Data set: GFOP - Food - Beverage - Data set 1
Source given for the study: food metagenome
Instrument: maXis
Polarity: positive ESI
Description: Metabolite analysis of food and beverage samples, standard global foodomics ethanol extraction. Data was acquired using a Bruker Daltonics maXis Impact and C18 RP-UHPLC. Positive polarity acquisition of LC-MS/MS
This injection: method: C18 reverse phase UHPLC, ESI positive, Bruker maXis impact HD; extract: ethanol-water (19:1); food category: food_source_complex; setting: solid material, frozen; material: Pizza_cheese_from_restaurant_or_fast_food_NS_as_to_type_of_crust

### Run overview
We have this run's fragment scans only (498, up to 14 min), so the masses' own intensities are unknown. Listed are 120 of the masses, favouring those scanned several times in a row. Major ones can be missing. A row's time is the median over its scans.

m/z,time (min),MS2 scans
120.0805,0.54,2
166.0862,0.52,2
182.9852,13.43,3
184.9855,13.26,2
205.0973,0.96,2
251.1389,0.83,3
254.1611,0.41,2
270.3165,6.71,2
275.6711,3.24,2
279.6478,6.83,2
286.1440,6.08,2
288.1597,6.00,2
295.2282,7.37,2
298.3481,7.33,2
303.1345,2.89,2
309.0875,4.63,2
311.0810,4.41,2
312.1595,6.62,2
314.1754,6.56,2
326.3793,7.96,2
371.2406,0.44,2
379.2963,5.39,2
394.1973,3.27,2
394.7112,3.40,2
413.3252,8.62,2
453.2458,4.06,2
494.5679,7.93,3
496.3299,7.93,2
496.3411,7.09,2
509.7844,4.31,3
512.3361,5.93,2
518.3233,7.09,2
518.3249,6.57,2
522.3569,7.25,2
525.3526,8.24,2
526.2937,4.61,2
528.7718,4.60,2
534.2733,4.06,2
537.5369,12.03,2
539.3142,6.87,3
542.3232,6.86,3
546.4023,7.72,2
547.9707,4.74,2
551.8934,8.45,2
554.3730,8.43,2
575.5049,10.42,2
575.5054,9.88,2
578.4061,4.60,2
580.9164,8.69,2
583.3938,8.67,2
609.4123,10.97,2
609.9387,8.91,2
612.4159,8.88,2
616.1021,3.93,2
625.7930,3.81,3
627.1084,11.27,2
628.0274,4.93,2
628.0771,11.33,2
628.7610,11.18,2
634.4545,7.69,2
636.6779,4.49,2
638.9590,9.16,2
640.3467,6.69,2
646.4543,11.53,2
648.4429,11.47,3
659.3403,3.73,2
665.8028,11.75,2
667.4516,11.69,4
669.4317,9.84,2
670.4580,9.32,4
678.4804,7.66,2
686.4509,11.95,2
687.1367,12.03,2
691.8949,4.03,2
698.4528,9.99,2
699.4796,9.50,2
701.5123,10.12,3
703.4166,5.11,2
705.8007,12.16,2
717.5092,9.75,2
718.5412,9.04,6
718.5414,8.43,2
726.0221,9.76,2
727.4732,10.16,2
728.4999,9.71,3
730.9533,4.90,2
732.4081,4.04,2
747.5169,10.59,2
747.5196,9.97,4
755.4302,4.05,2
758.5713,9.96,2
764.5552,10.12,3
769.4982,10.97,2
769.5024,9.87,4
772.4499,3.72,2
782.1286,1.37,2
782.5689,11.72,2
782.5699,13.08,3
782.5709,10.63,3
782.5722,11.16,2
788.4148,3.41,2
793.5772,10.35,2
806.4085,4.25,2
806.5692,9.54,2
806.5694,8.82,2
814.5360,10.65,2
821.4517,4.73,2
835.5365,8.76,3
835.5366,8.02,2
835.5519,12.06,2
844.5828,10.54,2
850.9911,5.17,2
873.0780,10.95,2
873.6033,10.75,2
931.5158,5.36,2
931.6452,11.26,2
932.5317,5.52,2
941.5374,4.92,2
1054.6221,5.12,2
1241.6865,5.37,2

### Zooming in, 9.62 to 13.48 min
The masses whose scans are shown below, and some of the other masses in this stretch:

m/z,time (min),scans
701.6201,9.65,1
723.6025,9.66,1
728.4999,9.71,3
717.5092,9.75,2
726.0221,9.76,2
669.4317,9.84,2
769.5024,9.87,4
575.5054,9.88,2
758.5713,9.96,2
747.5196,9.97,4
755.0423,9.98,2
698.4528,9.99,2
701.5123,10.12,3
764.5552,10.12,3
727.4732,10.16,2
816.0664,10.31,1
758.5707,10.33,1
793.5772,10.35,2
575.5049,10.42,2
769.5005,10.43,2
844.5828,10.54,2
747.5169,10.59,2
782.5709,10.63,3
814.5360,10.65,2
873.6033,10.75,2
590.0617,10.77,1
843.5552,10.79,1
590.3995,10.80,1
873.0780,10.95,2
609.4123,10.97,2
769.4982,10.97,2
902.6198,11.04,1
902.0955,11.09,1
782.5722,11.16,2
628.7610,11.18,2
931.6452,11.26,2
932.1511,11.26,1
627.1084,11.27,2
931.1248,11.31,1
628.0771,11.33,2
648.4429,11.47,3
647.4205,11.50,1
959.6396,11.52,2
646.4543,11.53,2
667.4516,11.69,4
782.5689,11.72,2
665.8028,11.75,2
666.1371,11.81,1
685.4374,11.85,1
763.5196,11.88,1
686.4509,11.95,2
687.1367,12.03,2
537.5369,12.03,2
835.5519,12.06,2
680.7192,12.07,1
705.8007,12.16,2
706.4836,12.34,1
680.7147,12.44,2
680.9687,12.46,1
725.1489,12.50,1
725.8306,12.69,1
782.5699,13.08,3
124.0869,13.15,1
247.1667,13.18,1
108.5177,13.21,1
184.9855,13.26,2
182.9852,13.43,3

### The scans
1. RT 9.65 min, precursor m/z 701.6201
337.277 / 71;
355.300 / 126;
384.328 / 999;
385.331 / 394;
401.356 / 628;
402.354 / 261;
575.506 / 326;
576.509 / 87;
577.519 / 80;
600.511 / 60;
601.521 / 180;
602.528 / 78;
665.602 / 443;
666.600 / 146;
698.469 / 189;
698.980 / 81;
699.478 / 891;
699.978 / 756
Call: Tentative composition C44H81N2O4+.

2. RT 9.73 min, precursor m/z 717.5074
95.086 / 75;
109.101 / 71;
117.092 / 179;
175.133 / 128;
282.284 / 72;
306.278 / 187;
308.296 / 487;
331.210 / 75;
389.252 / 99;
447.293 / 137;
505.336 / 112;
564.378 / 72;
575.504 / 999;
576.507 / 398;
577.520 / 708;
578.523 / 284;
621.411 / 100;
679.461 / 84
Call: Tentative composition C39H74O9P+. This scan alone may not settle the call. Confidence 0.71.
Ranked candidates for C39H73O9P [M+H]+:
Phosphatidyl ethanol, CCCCCCC=CCCCCCCCC(=O)OC(COC(=O)CCCCCCCC=CCCCCCCCC)COP(=O)(O)OCCO, p=19%
CCCCCCC=CCCCCCCCCCC(=O)OC(COC(=O)CCCCCCCC=CCCCCCC)COP(=O)(O)OCCO, p=17%
other, p=64%
Peak formulas, by exact mass:
m/z 95.086 C7H11+
m/z 109.101 C8H13+
m/z 117.092 C6H13O2+
m/z 175.133 C9H19O3+
m/z 331.210 C17H31O6+
m/z 575.504 C37H67O4+
m/z 577.520 C37H69O4+
m/z 621.411 C32H62O9P+ (loss of C7H12)

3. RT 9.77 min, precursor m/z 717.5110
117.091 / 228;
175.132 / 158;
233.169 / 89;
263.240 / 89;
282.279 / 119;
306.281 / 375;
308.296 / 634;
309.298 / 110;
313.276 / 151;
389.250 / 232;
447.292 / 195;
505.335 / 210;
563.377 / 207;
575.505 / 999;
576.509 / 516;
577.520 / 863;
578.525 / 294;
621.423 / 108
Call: Tentative composition C39H74O9P+. This scan alone may not settle the call. Confidence 0.66.
Ranked candidates for C39H73O9P [M+H]+:
Phosphatidyl ethanol, CCCCCCC=CCCCCCCCC(=O)OC(COC(=O)CCCCCCCC=CCCCCCCCC)COP(=O)(O)OCCO, p=19%
CCCCCCC=CCCCCCCCCCC(=O)OC(COC(=O)CCCCCCCC=CCCCCCC)COP(=O)(O)OCCO, p=17%
other, p=64%
Peak formulas, by exact mass:
m/z 117.091 C6H13O2+
m/z 175.132 C9H19O3+
m/z 313.276 C19H37O3+
m/z 389.250 C27H33O2+
m/z 575.505 C37H67O4+
m/z 576.509 C37H68O4+•
m/z 577.520 C37H69O4+

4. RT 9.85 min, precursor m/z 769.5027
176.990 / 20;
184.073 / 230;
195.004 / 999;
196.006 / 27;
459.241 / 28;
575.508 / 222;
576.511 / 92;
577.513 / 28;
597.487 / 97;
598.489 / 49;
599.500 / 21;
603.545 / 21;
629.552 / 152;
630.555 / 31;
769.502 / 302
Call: Likely formula C40H75O10P ([M+Na]+, ion C40H75NaO10P+). Confidence 0.85. Class: Glycerophospholipids.
Peak formulas, by exact mass:
m/z 195.004 C3H9NaO6P+
m/z 629.552 C39H74NaO4+
m/z 769.502 precursor

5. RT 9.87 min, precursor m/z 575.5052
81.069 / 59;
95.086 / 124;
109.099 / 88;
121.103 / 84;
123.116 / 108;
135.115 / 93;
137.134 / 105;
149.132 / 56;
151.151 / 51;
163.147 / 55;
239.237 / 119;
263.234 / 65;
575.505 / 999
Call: Tentative composition C37H67O4+. The call may need more than this one scan. Confidence 0.52.
Peak formulas, by exact mass:
m/z 95.086 C7H11+
m/z 123.116 C9H15+
m/z 137.134 C10H17+
m/z 149.132 C11H17+
m/z 239.237 C16H31O+
m/z 575.505 precursor

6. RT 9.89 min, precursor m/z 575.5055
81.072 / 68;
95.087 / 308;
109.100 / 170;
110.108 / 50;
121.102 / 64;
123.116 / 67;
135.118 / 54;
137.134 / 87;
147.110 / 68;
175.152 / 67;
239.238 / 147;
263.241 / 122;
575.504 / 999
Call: Tentative composition C37H67O4+. Confidence 0.56.
Peak formulas, by exact mass:
m/z 95.087 C7H11+
m/z 109.100 C8H13+
m/z 121.102 C9H13+
m/z 123.116 C9H15+
m/z 135.118 C10H15+
m/z 239.238 C16H31O+
m/z 575.504 precursor

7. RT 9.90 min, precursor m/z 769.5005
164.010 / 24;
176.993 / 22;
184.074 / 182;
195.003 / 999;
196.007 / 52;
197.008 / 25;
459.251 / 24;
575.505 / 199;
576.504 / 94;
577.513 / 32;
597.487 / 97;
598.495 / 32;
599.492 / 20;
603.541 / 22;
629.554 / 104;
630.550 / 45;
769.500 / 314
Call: Likely formula C40H75O10P ([M+Na]+, ion C40H75NaO10P+). Confidence 0.85. Class: Glycerophospholipids.
Peak formulas, by exact mass:
m/z 195.003 C3H9NaO6P+
m/z 575.505 C37H67O4+
m/z 769.500 precursor

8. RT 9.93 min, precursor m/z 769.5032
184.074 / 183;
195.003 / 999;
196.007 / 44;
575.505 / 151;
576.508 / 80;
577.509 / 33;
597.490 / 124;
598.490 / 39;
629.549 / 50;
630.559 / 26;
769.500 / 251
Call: Likely formula C40H75O10P ([M+Na]+, ion C40H75NaO10P+). Confidence 0.86. Class: Glycerophospholipids.
Peak formulas, by exact mass:
m/z 195.003 C3H9NaO6P+
m/z 597.490 C39H65O4+
m/z 629.549 C39H74NaO4+
m/z 769.500 precursor

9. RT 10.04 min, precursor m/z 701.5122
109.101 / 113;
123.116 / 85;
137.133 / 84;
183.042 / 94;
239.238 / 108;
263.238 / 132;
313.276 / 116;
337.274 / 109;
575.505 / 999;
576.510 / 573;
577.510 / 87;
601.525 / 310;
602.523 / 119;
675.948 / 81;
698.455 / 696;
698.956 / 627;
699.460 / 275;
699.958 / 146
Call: Likely formula C39H73O8P ([M+H]+, ion C39H74O8P+).

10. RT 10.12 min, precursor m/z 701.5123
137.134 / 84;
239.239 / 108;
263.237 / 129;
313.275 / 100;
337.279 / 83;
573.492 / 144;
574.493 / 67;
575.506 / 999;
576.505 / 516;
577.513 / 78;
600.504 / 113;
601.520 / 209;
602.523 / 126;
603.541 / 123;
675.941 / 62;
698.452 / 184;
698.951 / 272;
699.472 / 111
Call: Likely formula C39H73O8P ([M+H]+, ion C39H74O8P+). Confidence 0.87. Class: Glycerophospholipids.
Peak formulas, by exact mass:
m/z 137.134 C10H17+
m/z 263.237 C18H31O+
m/z 313.275 C19H37O3+
m/z 573.492 C37H65O4+
m/z 575.506 C37H67O4+
m/z 601.520 C39H69O4+
m/z 602.523 C39H70O4+•

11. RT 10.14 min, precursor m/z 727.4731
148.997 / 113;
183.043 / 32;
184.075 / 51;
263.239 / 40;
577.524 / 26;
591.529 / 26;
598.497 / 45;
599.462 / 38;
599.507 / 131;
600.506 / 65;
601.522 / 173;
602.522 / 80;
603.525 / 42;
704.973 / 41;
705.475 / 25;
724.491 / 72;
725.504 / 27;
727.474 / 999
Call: No formula scored well. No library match.

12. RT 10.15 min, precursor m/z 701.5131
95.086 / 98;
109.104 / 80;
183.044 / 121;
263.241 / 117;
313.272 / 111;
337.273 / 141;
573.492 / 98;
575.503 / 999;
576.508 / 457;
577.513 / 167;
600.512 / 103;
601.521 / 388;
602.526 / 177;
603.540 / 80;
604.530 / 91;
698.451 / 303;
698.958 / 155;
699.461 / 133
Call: Likely formula C39H73O8P ([M+H]+, ion C39H74O8P+). Confidence 0.87. Class: Glycerophospholipids.
Peak formulas, by exact mass:
m/z 95.086 C7H11+
m/z 183.044 C12H7O2+
m/z 313.272 C19H37O3+
m/z 337.273 C21H37O3+
m/z 575.503 C37H67O4+
m/z 600.512 C39H68O4+•
m/z 601.521 C39H69O4+

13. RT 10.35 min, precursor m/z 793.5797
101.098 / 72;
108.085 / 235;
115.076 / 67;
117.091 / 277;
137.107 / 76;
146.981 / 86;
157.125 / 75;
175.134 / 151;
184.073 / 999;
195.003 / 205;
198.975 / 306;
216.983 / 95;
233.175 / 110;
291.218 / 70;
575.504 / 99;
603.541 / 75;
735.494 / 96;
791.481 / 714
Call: Low-mass fragments fit 117.091 C6H13O2+. No formula scored well. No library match.

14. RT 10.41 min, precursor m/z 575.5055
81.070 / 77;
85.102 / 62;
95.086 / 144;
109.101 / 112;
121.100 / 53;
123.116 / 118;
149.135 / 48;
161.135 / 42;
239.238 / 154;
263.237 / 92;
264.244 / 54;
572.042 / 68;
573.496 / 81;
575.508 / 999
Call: Tentative composition C37H67O4+. Confidence 0.56.
Peak formulas, by exact mass:
m/z 81.070 C6H9+
m/z 95.086 C7H11+
m/z 109.101 C8H13+
m/z 123.116 C9H15+
m/z 239.238 C16H31O+
m/z 263.237 C18H31O+
m/z 575.508 precursor

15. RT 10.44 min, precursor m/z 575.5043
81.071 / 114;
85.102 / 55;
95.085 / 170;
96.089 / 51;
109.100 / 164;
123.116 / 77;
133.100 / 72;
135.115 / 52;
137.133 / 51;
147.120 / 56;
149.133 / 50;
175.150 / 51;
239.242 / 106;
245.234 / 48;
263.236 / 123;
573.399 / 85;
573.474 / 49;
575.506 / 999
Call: Composition C37H67O4+; not identified further. This scan alone may not settle the call.

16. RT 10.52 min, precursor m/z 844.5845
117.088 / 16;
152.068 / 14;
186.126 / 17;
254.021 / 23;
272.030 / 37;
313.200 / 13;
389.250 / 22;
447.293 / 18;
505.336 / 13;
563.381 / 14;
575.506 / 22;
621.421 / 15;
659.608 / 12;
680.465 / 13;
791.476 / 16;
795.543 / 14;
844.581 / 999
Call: Likely formula C49H82NO8P ([M+H]+, ion C49H83NO8P+). This scan alone may not settle the call. Confidence 0.71.
Peak formulas, by exact mass:
m/z 254.021 C10H9NO5P+
m/z 272.030 C10H11NO6P+
m/z 313.200 C17H29O5+
m/z 389.250 C27H33O2+
m/z 680.465 C38H67NO7P+
m/z 844.581 precursor

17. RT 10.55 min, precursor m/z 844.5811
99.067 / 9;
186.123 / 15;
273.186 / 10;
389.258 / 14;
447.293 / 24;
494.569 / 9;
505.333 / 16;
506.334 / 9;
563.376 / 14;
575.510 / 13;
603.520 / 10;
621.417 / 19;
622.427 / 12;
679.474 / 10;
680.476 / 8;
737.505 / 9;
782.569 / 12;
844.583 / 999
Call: Tentative composition C49H83NO8P+. This scan alone may not settle the call.

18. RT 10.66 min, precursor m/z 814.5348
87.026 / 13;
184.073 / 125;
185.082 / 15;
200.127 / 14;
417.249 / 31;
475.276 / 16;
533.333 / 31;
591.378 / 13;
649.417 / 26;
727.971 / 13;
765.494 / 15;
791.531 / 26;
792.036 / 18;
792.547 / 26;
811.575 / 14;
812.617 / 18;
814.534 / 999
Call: Tentative composition C45H78NNaO8P+. Another ion of the same compound would help confirm this.

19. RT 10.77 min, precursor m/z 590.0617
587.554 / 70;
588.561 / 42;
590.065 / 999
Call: Likely inorganic or metal-containing ion. This scan alone may not settle the call. Confidence 0.68.

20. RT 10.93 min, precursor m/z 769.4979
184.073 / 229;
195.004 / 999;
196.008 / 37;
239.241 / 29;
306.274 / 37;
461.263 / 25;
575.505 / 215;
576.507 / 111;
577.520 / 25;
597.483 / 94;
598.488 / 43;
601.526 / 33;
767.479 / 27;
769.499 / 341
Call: Likely formula C40H75O10P ([M+Na]+, ion C40H75NaO10P+). Confidence 0.87. Class: Glycerophospholipids.
Peak formulas, by exact mass:
m/z 195.004 C3H9NaO6P+
m/z 769.499 precursor

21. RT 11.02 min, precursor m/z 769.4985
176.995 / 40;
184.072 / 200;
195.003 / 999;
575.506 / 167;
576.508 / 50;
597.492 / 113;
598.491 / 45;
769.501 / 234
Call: Tentative composition C40H75NaO10P+.
Peak formulas, by exact mass:
m/z 195.003 C3H9NaO6P+
m/z 575.506 C37H67O4+
m/z 597.492 C39H65O4+
m/z 769.501 precursor

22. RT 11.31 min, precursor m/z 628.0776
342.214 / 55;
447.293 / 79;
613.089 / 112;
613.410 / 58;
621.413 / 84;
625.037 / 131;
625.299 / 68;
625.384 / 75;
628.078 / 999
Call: Likely inorganic or metal-containing ion. This scan alone may not settle the call. Confidence 0.78.

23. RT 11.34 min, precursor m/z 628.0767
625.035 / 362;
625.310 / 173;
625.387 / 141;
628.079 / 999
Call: Likely inorganic or metal-containing ion. This scan alone may not settle the call. Confidence 0.77.

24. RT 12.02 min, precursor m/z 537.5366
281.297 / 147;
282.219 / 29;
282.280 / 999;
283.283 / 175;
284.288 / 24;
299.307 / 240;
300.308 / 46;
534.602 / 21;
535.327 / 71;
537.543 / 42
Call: Tentatively N-[2-(hexadecanoylamino)ethyl]hexadecanamide, CCCCCCCCCCCCCCCC(=O)NCCNC(=O)CCCCCCCCCCCCCCC or a related isomer (C34H68N2O2, [M+H]+). Confidence 0.68. Class: Fatty Acyls.
Peak formulas, by exact mass:
m/z 281.297 C18H37N2+
m/z 282.280 C18H36NO+
m/z 299.307 C18H39N2O+

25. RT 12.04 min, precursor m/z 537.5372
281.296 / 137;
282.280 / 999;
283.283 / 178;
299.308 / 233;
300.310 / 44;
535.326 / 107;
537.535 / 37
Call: Tentatively N-[2-(hexadecanoylamino)ethyl]hexadecanamide, CCCCCCCCCCCCCCCC(=O)NCCNC(=O)CCCCCCCCCCCCCCC or a related isomer (C34H68N2O2, [M+H]+). Confidence 0.68.
Peak formulas, by exact mass:
m/z 281.296 C18H37N2+
m/z 282.280 C18H36NO+
m/z 299.308 C18H39N2O+
m/z 537.535 precursor

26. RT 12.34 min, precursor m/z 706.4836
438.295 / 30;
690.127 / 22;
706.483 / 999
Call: Tentative composition C37H71NO9P+. The selected precursor is its M+2 isotope peak. Confidence 0.51.

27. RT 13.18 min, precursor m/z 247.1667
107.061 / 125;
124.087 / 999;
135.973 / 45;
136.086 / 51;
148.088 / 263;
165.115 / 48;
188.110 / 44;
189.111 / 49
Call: Tentative composition C12H19N6+. Confidence 0.74.
Peak formulas, by exact mass:
m/z 107.061 C6H7N2+
m/z 124.087 C6H10N3+
m/z 136.086 C7H10N3+
m/z 148.088 C8H10N3+ (loss of C4H9N3)

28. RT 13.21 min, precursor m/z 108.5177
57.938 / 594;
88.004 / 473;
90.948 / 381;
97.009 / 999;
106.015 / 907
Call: Likely inorganic or metal-containing ion. This scan alone may not settle the call. Confidence 0.77.

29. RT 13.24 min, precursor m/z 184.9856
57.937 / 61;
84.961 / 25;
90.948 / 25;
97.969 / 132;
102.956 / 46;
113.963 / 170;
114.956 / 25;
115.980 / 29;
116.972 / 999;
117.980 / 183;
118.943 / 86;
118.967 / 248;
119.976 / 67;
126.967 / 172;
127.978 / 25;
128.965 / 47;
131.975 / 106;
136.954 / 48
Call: Likely inorganic or metal-containing ion. Confidence 0.80.

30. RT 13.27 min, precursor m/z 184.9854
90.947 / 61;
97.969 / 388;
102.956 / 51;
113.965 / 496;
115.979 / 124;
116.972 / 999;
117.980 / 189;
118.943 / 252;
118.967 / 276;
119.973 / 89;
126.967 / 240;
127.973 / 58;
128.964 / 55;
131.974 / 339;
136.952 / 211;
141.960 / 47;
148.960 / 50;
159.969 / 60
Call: Likely inorganic or metal-containing ion. This scan alone may not settle the call. Confidence 0.78.

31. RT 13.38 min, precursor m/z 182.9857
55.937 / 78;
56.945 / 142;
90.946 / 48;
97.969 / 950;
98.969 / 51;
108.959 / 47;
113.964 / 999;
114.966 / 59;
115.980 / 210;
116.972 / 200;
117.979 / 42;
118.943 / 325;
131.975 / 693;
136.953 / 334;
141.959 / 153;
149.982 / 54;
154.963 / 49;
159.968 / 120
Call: Likely inorganic or metal-containing ion. Confidence 0.80.

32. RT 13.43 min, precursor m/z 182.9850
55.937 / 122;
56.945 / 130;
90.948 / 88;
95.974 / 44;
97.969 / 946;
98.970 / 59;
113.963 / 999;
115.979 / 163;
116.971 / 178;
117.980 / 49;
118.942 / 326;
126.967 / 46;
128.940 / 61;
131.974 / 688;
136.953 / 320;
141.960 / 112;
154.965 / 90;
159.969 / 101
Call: Likely inorganic or metal-containing ion. Confidence 0.80.

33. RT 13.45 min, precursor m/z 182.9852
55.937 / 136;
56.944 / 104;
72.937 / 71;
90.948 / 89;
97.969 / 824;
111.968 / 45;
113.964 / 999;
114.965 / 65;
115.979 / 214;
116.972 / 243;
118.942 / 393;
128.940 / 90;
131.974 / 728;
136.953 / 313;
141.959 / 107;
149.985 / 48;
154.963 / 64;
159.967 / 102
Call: Likely inorganic or metal-containing ion. Confidence 0.80.

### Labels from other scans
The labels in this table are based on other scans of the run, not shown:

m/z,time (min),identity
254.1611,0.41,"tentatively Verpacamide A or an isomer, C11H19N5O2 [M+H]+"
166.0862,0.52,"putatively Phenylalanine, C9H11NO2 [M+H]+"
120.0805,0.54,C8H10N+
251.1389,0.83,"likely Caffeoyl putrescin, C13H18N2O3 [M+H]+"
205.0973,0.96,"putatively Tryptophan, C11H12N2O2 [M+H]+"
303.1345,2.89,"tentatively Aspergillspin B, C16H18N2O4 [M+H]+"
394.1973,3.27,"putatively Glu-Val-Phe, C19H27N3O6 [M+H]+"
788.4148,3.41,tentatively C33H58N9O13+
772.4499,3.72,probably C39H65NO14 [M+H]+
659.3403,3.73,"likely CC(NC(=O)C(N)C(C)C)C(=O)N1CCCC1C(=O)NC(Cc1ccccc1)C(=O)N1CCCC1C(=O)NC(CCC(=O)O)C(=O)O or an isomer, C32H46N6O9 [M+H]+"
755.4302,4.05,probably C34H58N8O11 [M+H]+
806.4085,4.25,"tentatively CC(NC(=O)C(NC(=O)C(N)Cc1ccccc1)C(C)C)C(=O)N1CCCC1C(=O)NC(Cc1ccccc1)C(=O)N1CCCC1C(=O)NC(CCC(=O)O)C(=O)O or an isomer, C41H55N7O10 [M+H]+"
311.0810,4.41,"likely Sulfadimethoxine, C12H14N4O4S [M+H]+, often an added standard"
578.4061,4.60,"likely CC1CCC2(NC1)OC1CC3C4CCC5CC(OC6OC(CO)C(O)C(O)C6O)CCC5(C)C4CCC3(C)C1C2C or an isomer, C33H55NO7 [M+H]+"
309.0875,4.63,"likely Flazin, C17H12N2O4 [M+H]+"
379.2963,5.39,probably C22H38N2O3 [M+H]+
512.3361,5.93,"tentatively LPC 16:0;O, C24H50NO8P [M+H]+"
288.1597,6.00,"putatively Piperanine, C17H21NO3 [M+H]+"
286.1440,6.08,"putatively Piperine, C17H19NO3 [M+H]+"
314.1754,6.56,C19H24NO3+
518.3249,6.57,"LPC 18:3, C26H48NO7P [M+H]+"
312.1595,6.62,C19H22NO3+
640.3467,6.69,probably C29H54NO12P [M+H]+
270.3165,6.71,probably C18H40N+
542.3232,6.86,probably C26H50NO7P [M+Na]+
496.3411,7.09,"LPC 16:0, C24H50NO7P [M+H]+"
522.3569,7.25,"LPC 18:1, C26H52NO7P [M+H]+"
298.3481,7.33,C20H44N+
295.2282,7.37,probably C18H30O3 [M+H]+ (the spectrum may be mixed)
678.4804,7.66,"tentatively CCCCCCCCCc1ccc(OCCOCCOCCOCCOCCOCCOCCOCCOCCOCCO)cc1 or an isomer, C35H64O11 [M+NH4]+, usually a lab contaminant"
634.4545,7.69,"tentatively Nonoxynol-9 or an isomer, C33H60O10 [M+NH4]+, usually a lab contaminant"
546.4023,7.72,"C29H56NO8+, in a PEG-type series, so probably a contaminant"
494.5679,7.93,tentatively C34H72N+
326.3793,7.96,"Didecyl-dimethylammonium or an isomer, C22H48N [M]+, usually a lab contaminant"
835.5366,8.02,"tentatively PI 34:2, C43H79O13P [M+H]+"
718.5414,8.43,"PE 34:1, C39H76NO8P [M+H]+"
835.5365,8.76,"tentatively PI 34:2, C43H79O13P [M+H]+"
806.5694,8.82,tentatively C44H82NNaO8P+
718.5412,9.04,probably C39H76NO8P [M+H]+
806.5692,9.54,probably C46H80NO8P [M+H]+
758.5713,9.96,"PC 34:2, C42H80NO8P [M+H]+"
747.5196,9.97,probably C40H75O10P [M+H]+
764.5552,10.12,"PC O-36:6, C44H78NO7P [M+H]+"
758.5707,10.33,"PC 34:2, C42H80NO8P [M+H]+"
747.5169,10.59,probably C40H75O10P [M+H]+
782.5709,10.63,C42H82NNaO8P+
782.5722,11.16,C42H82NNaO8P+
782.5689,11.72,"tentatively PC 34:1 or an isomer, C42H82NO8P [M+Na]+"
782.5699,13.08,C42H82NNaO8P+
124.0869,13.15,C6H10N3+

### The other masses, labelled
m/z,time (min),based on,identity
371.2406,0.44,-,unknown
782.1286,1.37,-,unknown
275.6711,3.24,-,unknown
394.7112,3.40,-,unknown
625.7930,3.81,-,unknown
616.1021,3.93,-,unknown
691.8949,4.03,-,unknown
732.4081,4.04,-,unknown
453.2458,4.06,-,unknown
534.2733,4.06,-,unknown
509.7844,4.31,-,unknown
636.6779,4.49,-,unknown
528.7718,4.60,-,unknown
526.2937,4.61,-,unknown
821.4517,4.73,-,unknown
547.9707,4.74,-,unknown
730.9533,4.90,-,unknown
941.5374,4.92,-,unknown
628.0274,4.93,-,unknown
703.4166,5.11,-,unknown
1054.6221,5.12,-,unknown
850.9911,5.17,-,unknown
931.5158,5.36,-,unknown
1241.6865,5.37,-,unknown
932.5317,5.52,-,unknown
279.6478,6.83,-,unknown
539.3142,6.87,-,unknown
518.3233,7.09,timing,probably [M+Na]+ of the molecule that gives 496.3411 (LPC 16:0)
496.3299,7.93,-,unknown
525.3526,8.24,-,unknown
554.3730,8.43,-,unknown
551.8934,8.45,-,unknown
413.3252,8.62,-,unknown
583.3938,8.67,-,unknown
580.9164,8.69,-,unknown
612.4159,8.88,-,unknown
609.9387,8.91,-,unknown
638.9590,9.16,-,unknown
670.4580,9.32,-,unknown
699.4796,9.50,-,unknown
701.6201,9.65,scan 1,tentatively C44H81N2O4+
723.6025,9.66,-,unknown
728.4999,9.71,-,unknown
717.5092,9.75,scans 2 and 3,tentatively C39H74O9P+
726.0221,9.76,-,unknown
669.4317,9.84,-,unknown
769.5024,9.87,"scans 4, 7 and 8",probably C40H75O10P [M+Na]+
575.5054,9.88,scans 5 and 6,tentatively C37H67O4+
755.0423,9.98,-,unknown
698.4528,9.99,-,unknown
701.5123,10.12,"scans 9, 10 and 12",probably C39H73O8P [M+H]+
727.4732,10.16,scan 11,unknown
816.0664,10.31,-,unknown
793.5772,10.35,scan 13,unknown
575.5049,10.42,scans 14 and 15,tentatively C37H67O4+
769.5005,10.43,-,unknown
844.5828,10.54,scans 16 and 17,probably C49H82NO8P [M+H]+
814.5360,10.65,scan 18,tentatively C45H78NNaO8P+
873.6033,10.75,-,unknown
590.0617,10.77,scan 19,probably an inorganic or metal-containing ion
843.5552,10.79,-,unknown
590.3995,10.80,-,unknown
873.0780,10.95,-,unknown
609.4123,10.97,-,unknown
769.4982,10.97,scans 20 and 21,probably C40H75O10P [M+Na]+
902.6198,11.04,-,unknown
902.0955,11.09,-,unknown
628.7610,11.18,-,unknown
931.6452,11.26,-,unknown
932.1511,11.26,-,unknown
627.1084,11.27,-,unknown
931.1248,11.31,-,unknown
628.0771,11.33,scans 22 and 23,probably an inorganic or metal-containing ion
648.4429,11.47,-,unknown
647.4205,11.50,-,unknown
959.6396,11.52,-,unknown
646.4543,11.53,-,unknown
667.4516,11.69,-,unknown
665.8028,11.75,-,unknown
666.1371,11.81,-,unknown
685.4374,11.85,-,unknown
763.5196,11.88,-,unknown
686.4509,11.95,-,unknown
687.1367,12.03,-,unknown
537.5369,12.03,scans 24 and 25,"tentatively N-[2-(hexadecanoylamino)ethyl]hexadecanamide or an isomer, C34H68N2O2 [M+H]+, usually a lab contaminant"
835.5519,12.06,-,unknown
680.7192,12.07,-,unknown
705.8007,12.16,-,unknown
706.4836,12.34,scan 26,perhaps an isotope peak of C37H71NO9P+
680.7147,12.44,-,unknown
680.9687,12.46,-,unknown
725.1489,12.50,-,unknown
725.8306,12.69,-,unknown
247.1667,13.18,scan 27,tentatively C12H19N6+
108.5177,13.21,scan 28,probably an inorganic or metal-containing ion
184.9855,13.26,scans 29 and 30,probably an inorganic or metal-containing ion
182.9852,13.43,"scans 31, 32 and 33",probably an inorganic or metal-containing ion

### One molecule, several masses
- At 7.09 min, 2 masses probably come from one molecule, LPC 16:0 (C24H50NO7P): 496.3411 [M+H]+ and 518.3233 [M+Na]+.